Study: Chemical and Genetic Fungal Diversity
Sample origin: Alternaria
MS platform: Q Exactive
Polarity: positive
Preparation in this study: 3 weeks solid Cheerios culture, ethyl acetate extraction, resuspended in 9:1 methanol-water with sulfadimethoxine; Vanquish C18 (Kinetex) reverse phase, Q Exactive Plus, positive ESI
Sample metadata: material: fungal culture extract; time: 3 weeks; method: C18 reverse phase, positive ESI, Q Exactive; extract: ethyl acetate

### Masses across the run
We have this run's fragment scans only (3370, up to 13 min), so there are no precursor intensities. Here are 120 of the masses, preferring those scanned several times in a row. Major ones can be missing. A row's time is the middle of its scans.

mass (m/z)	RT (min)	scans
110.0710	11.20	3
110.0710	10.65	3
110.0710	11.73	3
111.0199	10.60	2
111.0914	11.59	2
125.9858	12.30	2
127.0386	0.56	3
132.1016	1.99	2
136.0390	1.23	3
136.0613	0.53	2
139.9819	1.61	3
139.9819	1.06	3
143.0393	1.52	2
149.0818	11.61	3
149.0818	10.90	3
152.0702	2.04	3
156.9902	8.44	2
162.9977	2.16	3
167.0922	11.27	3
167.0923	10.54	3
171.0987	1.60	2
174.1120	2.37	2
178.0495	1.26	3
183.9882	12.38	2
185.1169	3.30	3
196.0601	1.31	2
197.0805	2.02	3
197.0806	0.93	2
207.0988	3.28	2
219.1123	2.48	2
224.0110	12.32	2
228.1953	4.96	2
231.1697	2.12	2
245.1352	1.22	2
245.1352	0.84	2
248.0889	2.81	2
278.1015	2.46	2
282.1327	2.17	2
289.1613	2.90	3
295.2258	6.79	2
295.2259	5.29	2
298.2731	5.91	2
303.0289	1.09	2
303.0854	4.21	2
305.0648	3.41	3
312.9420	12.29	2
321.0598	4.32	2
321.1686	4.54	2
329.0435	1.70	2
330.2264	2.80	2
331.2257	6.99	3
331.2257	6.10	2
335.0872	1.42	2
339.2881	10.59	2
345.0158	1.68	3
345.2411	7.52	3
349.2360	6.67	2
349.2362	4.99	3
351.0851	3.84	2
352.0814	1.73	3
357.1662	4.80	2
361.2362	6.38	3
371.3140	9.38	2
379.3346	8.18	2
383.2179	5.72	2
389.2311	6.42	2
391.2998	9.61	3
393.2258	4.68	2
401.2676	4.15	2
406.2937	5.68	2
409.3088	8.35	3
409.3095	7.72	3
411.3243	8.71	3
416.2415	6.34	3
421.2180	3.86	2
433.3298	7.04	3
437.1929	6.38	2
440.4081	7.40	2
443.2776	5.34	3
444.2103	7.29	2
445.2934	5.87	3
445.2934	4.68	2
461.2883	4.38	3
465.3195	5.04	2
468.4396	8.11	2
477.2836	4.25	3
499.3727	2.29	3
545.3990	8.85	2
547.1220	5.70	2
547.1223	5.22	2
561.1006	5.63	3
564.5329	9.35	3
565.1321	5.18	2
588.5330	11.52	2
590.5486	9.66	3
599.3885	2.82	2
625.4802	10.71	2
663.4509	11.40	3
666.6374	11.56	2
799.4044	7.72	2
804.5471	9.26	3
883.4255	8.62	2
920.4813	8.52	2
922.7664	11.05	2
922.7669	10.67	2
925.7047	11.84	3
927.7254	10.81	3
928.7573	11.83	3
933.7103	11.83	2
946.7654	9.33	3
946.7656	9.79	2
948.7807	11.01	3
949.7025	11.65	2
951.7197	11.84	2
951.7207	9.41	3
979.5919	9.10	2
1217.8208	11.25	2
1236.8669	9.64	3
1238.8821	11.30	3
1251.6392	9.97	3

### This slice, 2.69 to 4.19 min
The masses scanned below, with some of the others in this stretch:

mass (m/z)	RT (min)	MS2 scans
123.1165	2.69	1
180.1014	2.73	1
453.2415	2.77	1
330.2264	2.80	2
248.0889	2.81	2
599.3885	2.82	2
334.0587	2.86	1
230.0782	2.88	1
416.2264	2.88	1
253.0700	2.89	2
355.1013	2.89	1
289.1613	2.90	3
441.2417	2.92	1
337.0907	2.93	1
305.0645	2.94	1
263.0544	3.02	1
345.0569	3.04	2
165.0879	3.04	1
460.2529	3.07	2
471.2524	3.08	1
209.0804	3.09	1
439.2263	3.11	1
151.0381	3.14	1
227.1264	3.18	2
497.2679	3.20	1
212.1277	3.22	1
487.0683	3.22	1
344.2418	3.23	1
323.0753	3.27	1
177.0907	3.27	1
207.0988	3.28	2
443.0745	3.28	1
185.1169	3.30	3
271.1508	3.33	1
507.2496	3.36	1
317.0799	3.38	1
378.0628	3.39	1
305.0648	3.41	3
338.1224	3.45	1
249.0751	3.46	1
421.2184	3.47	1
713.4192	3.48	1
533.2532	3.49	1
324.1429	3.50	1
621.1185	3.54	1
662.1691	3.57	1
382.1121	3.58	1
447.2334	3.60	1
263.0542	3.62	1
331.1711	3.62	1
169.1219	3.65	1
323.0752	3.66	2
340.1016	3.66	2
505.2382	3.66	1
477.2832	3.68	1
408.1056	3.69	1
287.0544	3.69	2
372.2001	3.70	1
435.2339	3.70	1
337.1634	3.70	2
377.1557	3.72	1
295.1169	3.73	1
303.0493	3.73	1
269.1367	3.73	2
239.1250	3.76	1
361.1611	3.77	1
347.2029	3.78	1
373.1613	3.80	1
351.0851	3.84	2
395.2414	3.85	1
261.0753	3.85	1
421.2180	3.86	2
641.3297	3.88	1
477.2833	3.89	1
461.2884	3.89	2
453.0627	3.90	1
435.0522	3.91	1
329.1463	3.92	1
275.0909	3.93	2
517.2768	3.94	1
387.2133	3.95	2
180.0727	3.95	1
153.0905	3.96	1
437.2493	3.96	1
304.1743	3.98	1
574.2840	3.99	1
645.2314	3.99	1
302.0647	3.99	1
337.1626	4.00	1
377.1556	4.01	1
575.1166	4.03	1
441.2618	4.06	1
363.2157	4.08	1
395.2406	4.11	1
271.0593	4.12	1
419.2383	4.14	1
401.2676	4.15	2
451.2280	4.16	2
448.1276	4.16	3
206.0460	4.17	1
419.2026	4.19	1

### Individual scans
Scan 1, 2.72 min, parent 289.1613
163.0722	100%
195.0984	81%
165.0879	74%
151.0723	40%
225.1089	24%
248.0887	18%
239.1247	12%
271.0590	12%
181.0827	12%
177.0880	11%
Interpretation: Tentative composition C10H21N6O4+.

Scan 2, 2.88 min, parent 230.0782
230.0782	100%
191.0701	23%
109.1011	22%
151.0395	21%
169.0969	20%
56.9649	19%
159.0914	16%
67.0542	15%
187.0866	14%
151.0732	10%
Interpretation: The ion is C11H13NNaO3+. This ion alone may not settle the call.
Assigned peaks:
  230.0782 C11H13NNaO3+ (precursor)
  191.0701 C11H11O3+ loss of H2NNa
  151.0395 C8H7O3+ loss of C3H6NNa
  109.1011 C8H13+ loss of C3NNaO3
  67.0542 C5H7+ loss of C6H6NNaO3

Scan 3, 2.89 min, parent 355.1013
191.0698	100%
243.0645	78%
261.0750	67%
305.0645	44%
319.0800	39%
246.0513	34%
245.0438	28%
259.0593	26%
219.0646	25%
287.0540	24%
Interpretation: The ion is C16H19O9+.
Assigned peaks:
  319.0800 C16H15O7+ loss of 2 H2O
  305.0645 C15H13O7+
  287.0540 C15H11O6+
  261.0750 C14H13O5+ loss of C2H6O4
  259.0593 C14H11O5+
  246.0513 C13H10O5+•
  245.0438 C13H9O5+
  243.0645 C14H11O4+
  219.0646 C12H11O4+ loss of C4H8O5
  191.0698 C11H11O3+ loss of C5H8O6

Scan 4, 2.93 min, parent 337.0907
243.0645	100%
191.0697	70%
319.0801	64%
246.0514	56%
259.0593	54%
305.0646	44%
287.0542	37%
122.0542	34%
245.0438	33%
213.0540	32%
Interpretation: The ion is C16H17O8+.
Assigned peaks:
  319.0801 C16H15O7+ loss of H2O
  305.0646 C15H13O7+ loss of CH4O
  287.0542 C15H11O6+
  259.0593 C14H11O5+ loss of C2H6O3
  246.0514 C13H10O5+•
  245.0438 C13H9O5+ loss of C3H8O3
  243.0645 C14H11O4+ loss of C2H6O4
  213.0540 C13H9O3+ loss of C3H8O5
  191.0697 C11H11O3+ loss of C5H6O5

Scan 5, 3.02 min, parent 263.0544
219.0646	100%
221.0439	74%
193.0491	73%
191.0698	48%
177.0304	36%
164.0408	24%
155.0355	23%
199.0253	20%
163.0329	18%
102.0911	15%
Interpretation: The ion is C13H11O6+.
Assigned peaks:
  221.0439 C11H9O5+ loss of C2H2O
  219.0646 C12H11O4+ loss of CO2
  193.0491 C10H9O4+ loss of C3H2O2
  191.0698 C11H11O3+ loss of C2O3

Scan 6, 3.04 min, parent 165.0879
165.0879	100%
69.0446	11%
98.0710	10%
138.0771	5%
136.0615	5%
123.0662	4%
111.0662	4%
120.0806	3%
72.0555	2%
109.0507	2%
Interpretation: The ion is C6H9N6+.
Assigned peaks:
  165.0879 C6H9N6+ (precursor)
  138.0771 C5H8N5+ loss of HCN
  136.0615 C5H6N5+ loss of CH3N
  123.0662 C5H7N4+ loss of CH2N2
  111.0662 C4H7N4+ loss of C2H2N2
  109.0507 C4H5N4+ loss of C2H4N2
  98.0710 C4H8N3+ loss of C2HN3
  69.0446 C3H5N2+ loss of C3H4N4

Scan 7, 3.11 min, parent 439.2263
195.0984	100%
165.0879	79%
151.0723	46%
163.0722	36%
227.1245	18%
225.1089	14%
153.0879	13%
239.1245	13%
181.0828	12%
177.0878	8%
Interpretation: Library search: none. No confident formula.

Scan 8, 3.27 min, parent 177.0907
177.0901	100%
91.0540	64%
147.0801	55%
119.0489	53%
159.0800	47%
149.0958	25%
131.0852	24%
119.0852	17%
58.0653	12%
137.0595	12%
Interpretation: The ion is C11H13O2+.
Assigned peaks:
  177.0901 C11H13O2+ (precursor)
  159.0800 C11H11O+ loss of H2O
  149.0958 C10H13O+ loss of CO
  147.0801 C10H11O+ loss of CH2O
  137.0595 C8H9O2+ loss of C3H4
  131.0852 C10H11+ loss of CH2O2
  119.0852 C9H11+ loss of C2H2O2
  119.0489 C8H7O+ loss of C3H6O
  91.0540 C7H7+ loss of C4H6O2

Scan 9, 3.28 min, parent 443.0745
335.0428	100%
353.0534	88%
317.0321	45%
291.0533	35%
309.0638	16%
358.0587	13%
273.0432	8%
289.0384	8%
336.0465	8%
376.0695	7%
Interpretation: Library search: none. No confident formula.

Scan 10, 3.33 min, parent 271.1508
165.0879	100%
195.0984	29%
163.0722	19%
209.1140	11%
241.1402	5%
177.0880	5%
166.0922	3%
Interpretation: The ion is C12H24NaO5+. This ion alone may not settle the call.
Assigned peaks:
  241.1402 C11H22NaO4+ loss of CH2O
  209.1140 C10H18NaO3+ loss of C2H6O2
  195.0984 C9H16NaO3+ loss of C3H8O2
  165.0879 C8H14NaO2+ loss of C4H10O3

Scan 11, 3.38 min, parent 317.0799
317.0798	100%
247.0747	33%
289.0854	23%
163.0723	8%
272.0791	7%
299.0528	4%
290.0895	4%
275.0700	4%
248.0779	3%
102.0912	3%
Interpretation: The ion is C20H13O4+.
Assigned peaks:
  317.0798 C20H13O4+ (precursor)
  289.0854 C19H13O3+ loss of CO
  275.0700 C18H11O3+ loss of C2H2O
  247.0747 C17H11O2+ loss of C3H2O2

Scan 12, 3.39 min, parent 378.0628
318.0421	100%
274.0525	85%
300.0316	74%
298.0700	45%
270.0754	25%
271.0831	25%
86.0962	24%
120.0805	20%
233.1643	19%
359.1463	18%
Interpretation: Tentative composition C17H16NO7S+.
Assigned peaks:
  318.0421 C15H12NO5S+ loss of C2H4O2
  300.0316 C15H10NO4S+ loss of C2H6O3
  298.0700 C16H12NO5+ loss of CH4O2S
  274.0525 C14H12NO3S+ loss of C3H4O4
  271.0831 C15H13NO4+•
  270.0754 C15H12NO4+ loss of C2H4O3S
  120.0805 C8H10N+

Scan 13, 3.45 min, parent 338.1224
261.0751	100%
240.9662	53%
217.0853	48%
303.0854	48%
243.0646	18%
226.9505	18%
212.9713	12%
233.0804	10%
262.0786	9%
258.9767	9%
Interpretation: C16H20NO7+; most likely C16H16O7 as [M+NH4]+. No structure assigned. This ion alone may not settle the call.
Assigned peaks:
  303.0854 C16H15O6+ loss of H2O + NH3
  261.0751 C14H13O5+ loss of C2H7NO2
  243.0646 C14H11O4+
  233.0804 C13H13O4+ loss of C3H7NO3
  217.0853 C13H13O3+ loss of C3H7NO4

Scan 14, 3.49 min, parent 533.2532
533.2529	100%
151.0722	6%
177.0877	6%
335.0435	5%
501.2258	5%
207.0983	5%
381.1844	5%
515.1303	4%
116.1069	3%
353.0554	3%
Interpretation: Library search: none. No confident formula. By mass alone: 116.1069 C6H14NO+.

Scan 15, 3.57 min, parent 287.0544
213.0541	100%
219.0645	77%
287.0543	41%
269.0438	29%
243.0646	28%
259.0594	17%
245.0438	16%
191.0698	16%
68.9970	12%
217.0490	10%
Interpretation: The ion is C15H11O6+.
Assigned peaks:
  287.0543 C15H11O6+ (precursor)
  269.0438 C15H9O5+ loss of H2O
  259.0594 C14H11O5+ loss of CO
  245.0438 C13H9O5+ loss of C2H2O
  243.0646 C14H11O4+ loss of CO2
  217.0490 C12H9O4+ loss of C3H2O2
  213.0541 C13H9O3+ loss of C2H2O3
  68.9970 C3HO2+

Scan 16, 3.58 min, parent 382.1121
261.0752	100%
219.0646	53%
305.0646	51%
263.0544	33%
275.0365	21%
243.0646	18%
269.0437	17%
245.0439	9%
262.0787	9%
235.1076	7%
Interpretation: C17H20NO9+; most likely C17H16O9 as [M+NH4]+. No structure assigned.
Assigned peaks:
  305.0646 C15H13O7+ loss of C2H7NO2
  269.0437 C15H9O5+
  263.0544 C13H11O6+ loss of C4H9NO3
  261.0752 C14H13O5+ loss of C3H7NO4
  245.0439 C13H9O5+ loss of C4H11NO4
  243.0646 C14H11O4+ loss of C3H9NO5
  219.0646 C12H11O4+ loss of C5H9NO5

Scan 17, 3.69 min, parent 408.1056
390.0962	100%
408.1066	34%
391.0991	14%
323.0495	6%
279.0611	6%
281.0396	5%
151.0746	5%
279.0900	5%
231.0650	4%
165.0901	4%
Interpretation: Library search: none. No confident formula. Mass differences fit H2O to 390.0962.

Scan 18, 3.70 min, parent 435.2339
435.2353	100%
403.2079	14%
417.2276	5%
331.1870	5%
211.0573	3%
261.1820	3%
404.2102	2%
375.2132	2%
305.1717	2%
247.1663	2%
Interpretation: C22H36NaO7+; most likely C22H36O7 as [M+Na]+. No structure assigned.
Assigned peaks:
  435.2353 C22H36NaO7+ (precursor)
  403.2079 C21H32NaO6+ loss of CH4O
  375.2132 C20H32NaO5+ loss of C2H4O2
  331.1870 C18H28NaO4+ loss of C4H8O3
  305.1717 C16H26NaO4+ loss of C6H10O3
  261.1820 C15H26NaO2+ loss of C7H10O5
  247.1663 C14H24NaO2+ loss of C8H12O5
  211.0573 C8H12NaO5+

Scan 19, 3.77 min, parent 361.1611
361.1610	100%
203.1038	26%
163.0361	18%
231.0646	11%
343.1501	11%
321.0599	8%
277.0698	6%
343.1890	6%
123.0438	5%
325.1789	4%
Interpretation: C18H26NaO6+; most likely C18H26O6 as [M+Na]+. No structure assigned.
Assigned peaks:
  361.1610 C18H26NaO6+ (precursor)
  343.1501 C18H24NaO5+ loss of H2O
  203.1038 C11H16NaO2+ loss of C7H10O4
  163.0361 C7H8NaO3+ loss of C11H18O3
  123.0438 C7H7O2+

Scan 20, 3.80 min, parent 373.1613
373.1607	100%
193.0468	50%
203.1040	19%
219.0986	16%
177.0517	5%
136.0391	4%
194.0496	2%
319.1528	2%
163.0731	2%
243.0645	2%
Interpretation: C19H26NaO6+; most likely C19H26O6 as [M+Na]+. No structure assigned.
Assigned peaks:
  373.1607 C19H26NaO6+ (precursor)
  219.0986 C11H16NaO3+ loss of C8H10O3
  203.1040 C11H16NaO2+ loss of C8H10O4
  193.0468 C8H10NaO4+ loss of C11H16O2
  177.0517 C8H10NaO3+ loss of C11H16O3

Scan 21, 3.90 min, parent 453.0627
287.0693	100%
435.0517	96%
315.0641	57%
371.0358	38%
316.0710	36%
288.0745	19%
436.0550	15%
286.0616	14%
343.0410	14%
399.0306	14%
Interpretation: C23H17O8S+; most likely C23H16O8S as [M+H]+. No structure assigned.
Assigned peaks:
  435.0517 C23H15O7S+ loss of H2O
  343.0410 C21H11O3S+ loss of C2H6O5
  316.0710 C20H12O4+•
  315.0641 C20H11O4+ loss of C3H6O4S
  287.0693 C19H11O3+ loss of C4H6O5S
  286.0616 C19H10O3+•

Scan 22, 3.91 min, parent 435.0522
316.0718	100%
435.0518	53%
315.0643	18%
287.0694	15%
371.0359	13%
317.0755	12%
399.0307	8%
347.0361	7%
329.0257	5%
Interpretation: Appears at about the same time as scan 21, and the two masses fit one molecule, C23H16O8S, as [M+H]+ there and [M+H-H2O]+ here. So this ion is probably C23H15O7S+.
Assigned peaks:
  435.0518 C23H15O7S+ (precursor)
  347.0361 C20H11O4S+ loss of C3H4O3
  316.0718 C20H12O4+•
  315.0643 C20H11O4+ loss of C3H4O3S
  287.0694 C19H11O3+ loss of C4H4O4S

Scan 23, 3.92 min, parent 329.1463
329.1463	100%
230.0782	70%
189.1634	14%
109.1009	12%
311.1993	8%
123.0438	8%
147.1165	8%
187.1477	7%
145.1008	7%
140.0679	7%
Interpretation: Likely acetyl-phenylalanylvaline, CC(=O)NC(Cc1ccccc1)C(=O)NC(C(=O)O)C(C)C or a close isomer (C16H22N2O4, [M+Na]+). Likely class: Carboxylic acids and derivatives.
Assigned peaks:
  329.1463 C16H22N2NaO4+ (precursor)
  230.0782 C11H13NNaO3+ loss of C5H9NO
  189.1634 C14H21+ loss of C2HN2NaO4
  187.1477 C14H19+ loss of C2H3N2NaO4
  147.1165 C11H15+ loss of C5H7N2NaO4
  145.1008 C11H13+ loss of C5H9N2NaO4
  140.0679 C5H11NNaO2+ loss of C11H11NO2
  123.0438 C7H7O2+
  109.1009 C8H13+
Chance of each structure for C16H22N2O4 [M+Na]+:
  acetyl-phenylalanylvaline, CC(=O)NC(Cc1ccccc1)C(=O)NC(C(=O)O)C(C)C (0.27)
  other (0.73)

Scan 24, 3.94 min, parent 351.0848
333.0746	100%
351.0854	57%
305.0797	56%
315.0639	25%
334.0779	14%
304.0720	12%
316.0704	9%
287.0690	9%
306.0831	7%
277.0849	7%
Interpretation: C20H15O6+; most likely C20H14O6 as [M+H]+. No structure assigned.
Assigned peaks:
  351.0854 C20H15O6+ (precursor)
  333.0746 C20H13O5+ loss of H2O
  315.0639 C20H11O4+ loss of 2 H2O
  305.0797 C19H13O4+ loss of CH2O2
  304.0720 C19H12O4+•
  287.0690 C19H11O3+ loss of CH2O2 + H2O
  277.0849 C18H13O3+ loss of C2H2O3
Chance of each structure for C20H14O6 [M+H]+:
  Stemphyltoxin II, O=C1CCC2(O)c3c(ccc(O)c31)-c1ccc(O)c3c1C2C1OC1C3=O (0.10)
  O=C1C=Cc2c3c4c(c(O)ccc4c4ccc(O)c1c24)C(O)C(O)C3O (0.09)
  Alteichin, O=C1CC(O)C2c3c(ccc(O)c31)-c1ccc(O)c3c1C2(O)C=CC3=O (0.04)
  other (0.77)

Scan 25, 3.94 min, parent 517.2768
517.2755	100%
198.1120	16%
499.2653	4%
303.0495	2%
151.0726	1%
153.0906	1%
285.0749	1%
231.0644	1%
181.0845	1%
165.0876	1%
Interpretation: Tentative composition C27H42NaO8+.

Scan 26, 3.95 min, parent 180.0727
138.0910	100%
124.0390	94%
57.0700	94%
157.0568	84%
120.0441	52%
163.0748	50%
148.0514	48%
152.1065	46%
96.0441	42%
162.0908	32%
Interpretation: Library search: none. No confident formula. By mass alone: 96.0441 C5H6NO+, 57.0700 C4H9+.

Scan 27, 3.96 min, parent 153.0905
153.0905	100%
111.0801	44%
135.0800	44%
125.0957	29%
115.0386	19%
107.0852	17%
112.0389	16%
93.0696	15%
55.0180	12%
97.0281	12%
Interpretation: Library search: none. No confident formula. Mass differences fit H2O to 135.0800, CO to 125.0957, C2H2O to 111.0801, CH2O2 to 107.0852. By mass alone: 135.0800 C9H11O+, 125.0957 C8H13O+, 111.0801 C7H11O+, 107.0852 C8H11+, 97.0281 C5H5O2+, 93.0696 C7H9+, 55.0180 C3H3O+.

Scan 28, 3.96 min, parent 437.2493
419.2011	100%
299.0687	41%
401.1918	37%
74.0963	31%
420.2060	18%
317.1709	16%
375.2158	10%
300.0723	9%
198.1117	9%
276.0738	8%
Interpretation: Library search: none. No confident formula. By mass alone: 74.0963 C4H12N+.

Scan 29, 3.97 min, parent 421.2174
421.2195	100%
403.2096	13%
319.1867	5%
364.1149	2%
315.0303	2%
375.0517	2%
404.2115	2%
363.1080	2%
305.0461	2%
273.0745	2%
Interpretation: The ion is C21H34NaO7+. This scan alone may not settle the call.

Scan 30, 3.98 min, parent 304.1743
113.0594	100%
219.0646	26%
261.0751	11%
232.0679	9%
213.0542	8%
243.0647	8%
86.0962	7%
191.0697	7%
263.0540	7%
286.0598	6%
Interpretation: [M+NH4]+ of C14H22O6; best candidate, uncertain: C=C(C)C(=O)OCCOCCOCCOC(=O)C(=C)C. Likely class: Carboxylic acids and derivatives.
Assigned peaks:
  191.0697 C11H11O3+
  113.0594 C6H9O2+ loss of C8H17NO4
Chance of each structure for C14H22O6 [M+NH4]+:
  C=C(C)C(=O)OCCOCCOCCOC(=O)C(=C)C (0.61)
  CC=CC(=O)OCCOCCOCCOC(=O)C=CC (0.03)
  other (0.36)

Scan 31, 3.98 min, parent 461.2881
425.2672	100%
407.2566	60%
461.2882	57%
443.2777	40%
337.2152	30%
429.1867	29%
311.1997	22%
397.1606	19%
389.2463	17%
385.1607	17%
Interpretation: C27H41O6+; most likely C27H40O6 as [M+H]+. No structure assigned. Likely class: Steroids and steroid derivatives.
Assigned peaks:
  461.2882 C27H41O6+ (precursor)
  443.2777 C27H39O5+ loss of H2O
  425.2672 C27H37O4+ loss of 2 H2O
  407.2566 C27H35O3+ loss of 3 H2O
  389.2463 C27H33O2+
  311.1997 C21H27O2+ loss of C6H14O4

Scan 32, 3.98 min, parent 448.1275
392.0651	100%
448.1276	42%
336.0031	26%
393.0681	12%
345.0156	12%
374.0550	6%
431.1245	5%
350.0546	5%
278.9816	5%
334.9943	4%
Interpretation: Reads as metal adduct ion.

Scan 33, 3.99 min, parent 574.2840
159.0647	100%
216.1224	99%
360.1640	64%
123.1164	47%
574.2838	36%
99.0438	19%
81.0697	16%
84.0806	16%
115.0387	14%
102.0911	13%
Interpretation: Tentative composition C27H44NO12+.
Assigned peaks:
  574.2838 C27H44NO12+ (precursor)
  360.1640 C16H26NO8+
  216.1224 C10H18NO4+
  159.0647 C7H11O4+
  123.1164 C9H15+
  115.0387 C5H7O3+
  102.0911 C5H12NO+
  99.0438 C5H7O2+
  84.0806 C5H10N+
  81.0697 C6H9+

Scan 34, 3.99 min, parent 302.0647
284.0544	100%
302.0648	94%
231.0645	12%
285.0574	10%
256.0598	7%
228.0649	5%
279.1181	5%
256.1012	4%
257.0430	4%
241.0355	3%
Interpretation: C15H12NO6+; most likely C15H11NO6 as [M+H]+. No structure assigned.
Assigned peaks:
  302.0648 C15H12NO6+ (precursor)
  284.0544 C15H10NO5+ loss of H2O
  256.0598 C14H10NO4+ loss of CH2O2
  231.0645 C13H11O4+ loss of C2HNO2
  228.0649 C13H10NO3+ loss of C2H2O3

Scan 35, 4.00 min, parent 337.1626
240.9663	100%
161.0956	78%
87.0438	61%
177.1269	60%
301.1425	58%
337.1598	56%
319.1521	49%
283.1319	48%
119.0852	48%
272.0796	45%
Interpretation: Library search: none. No confident formula. Mass differences fit H2O to 319.1521, 2 H2O to 301.1425, 3 H2O to 283.1319. By mass alone: 119.0852 C9H11+, 87.0438 C4H7O2+.

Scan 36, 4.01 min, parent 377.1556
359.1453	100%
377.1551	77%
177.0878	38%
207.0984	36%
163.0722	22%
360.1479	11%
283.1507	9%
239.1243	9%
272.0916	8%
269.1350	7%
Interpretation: C18H26NaO7+; most likely C18H26O7 as [M+Na]+. No structure assigned.
Assigned peaks:
  377.1551 C18H26NaO7+ (precursor)
  359.1453 C18H24NaO6+ loss of H2O
  269.1350 C12H22NaO5+ loss of C6H4O2
  239.1243 C11H20NaO4+ loss of C7H6O3
  207.0984 C10H16NaO3+ loss of C8H10O4
  177.0878 C9H14NaO2+
  163.0722 C8H12NaO2+

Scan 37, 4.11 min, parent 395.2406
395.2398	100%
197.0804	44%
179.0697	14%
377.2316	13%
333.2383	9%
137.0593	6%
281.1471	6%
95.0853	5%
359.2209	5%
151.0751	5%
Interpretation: Tentative composition C22H35O6+.
Assigned peaks:
  395.2398 C22H35O6+ (precursor)
  377.2316 C22H33O5+ loss of H2O
  359.2209 C22H31O4+ loss of 2 H2O
  197.0804 C10H13O4+ loss of C12H22O2
  179.0697 C10H11O3+
  151.0751 C9H11O2+
  137.0593 C8H9O2+
  95.0853 C7H11+

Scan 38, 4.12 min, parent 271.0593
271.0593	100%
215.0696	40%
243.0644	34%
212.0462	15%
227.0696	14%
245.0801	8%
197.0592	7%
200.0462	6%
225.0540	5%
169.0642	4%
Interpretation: The ion is C15H11O5+.
Assigned peaks:
  271.0593 C15H11O5+ (precursor)
  243.0644 C14H11O4+ loss of CO
  227.0696 C14H11O3+ loss of CO2
  225.0540 C14H9O3+ loss of CH2O2
  215.0696 C13H11O3+ loss of C2O2
  212.0462 C13H8O3+•
  200.0462 C12H8O3+•
  197.0592 C13H9O2+ loss of C2H2O3
  169.0642 C12H9O+ loss of C3H2O4

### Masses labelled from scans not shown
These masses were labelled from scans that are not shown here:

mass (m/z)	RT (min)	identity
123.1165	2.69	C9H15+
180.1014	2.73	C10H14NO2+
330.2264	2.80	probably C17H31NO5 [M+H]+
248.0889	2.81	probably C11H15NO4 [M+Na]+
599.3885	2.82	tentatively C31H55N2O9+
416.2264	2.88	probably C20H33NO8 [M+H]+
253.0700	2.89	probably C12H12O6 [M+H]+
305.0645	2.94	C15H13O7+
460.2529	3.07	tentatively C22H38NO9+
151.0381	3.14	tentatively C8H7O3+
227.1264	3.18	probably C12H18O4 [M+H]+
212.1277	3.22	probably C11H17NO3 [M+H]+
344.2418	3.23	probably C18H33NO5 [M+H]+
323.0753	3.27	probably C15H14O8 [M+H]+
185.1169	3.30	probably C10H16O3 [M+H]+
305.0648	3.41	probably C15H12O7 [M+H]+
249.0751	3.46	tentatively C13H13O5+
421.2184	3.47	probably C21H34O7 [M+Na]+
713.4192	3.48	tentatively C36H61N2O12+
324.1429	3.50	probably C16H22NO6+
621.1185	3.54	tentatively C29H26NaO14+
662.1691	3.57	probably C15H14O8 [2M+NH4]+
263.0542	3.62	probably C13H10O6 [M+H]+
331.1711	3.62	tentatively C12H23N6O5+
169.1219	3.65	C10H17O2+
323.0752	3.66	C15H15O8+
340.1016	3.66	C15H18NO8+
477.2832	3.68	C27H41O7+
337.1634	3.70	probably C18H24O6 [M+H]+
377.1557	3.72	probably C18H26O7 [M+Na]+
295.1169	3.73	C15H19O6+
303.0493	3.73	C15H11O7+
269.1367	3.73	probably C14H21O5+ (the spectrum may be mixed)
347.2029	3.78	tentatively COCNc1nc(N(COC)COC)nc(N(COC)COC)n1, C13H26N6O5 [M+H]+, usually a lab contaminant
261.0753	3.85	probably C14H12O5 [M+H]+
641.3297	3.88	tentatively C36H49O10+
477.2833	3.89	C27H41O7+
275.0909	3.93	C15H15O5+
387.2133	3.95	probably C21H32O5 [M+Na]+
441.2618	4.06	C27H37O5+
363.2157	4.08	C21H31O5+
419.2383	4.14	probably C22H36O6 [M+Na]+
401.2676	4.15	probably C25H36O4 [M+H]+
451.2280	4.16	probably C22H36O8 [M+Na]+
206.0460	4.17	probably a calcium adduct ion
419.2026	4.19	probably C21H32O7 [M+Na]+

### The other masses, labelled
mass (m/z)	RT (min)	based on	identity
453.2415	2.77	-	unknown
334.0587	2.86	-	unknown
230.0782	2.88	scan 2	probably C11H13NNaO3+
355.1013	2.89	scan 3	C16H19O9+
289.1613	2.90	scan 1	tentatively C10H21N6O4+
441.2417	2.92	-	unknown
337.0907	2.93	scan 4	C16H17O8+
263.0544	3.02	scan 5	C13H11O6+
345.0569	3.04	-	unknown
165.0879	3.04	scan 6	C6H9N6+
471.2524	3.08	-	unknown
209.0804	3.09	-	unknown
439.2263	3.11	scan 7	unknown
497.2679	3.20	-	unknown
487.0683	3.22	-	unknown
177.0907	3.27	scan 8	C11H13O2+
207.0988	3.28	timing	probably [M+Na]+ of the molecule that gives 185.1169 (C10H16O3)
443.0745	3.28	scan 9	unknown
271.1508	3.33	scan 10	probably C12H24NaO5+
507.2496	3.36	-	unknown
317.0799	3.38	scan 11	C20H13O4+
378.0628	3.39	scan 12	tentatively C17H16NO7S+
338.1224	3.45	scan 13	probably C16H16O7 [M+NH4]+
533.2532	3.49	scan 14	unknown
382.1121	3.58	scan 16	probably C17H16O9 [M+NH4]+
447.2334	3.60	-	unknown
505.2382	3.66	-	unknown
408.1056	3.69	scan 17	unknown
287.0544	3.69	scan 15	C15H11O6+
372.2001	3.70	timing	probably [M+NH4]+ of the molecule that gives 377.1557 (C18H26O7)
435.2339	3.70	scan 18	probably C22H36O7 [M+Na]+
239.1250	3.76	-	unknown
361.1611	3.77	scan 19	probably C18H26O6 [M+Na]+
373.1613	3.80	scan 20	probably C19H26O6 [M+Na]+
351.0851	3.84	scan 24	probably C20H14O6 [M+H]+
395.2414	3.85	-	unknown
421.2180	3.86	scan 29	probably C21H34NaO7+
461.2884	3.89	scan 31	probably C27H40O6 [M+H]+
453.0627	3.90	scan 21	probably C23H16O8S [M+H]+
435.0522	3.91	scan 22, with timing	probably [M+H-H2O]+ of the molecule that gives 453.0627 (C23H16O8S)
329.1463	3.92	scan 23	likely acetyl-phenylalanylvaline or an isomer, C16H22N2O4 [M+Na]+
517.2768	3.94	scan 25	tentatively C27H42NaO8+
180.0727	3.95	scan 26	unknown
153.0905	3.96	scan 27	unknown
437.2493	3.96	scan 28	unknown
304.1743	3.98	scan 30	tentatively C=C(C)C(=O)OCCOCCOCCOC(=O)C(=C)C, C14H22O6 [M+NH4]+, usually a lab contaminant
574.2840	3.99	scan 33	tentatively C27H44NO12+
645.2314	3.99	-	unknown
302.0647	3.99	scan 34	probably C15H11NO6 [M+H]+
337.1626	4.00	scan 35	unknown
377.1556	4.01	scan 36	probably C18H26O7 [M+Na]+
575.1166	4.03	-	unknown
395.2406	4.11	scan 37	tentatively C22H35O6+
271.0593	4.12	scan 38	C15H11O5+
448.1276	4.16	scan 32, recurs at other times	probably a metal adduct ion (perhaps background, or a peak's tail)

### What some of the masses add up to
- At 3.30 min, 2 masses probably come from one molecule, C10H16O3: 185.1169 [M+H]+ and 207.0988 [M+Na]+.
- At 3.72 min, 2 masses probably come from one molecule, C18H26O7: 377.1557 [M+Na]+ and 372.2001 [M+NH4]+.
- At 3.90 min, 2 masses probably come from one molecule, C23H16O8S: 453.0627 [M+H]+ and 435.0522 [M+H-H2O]+.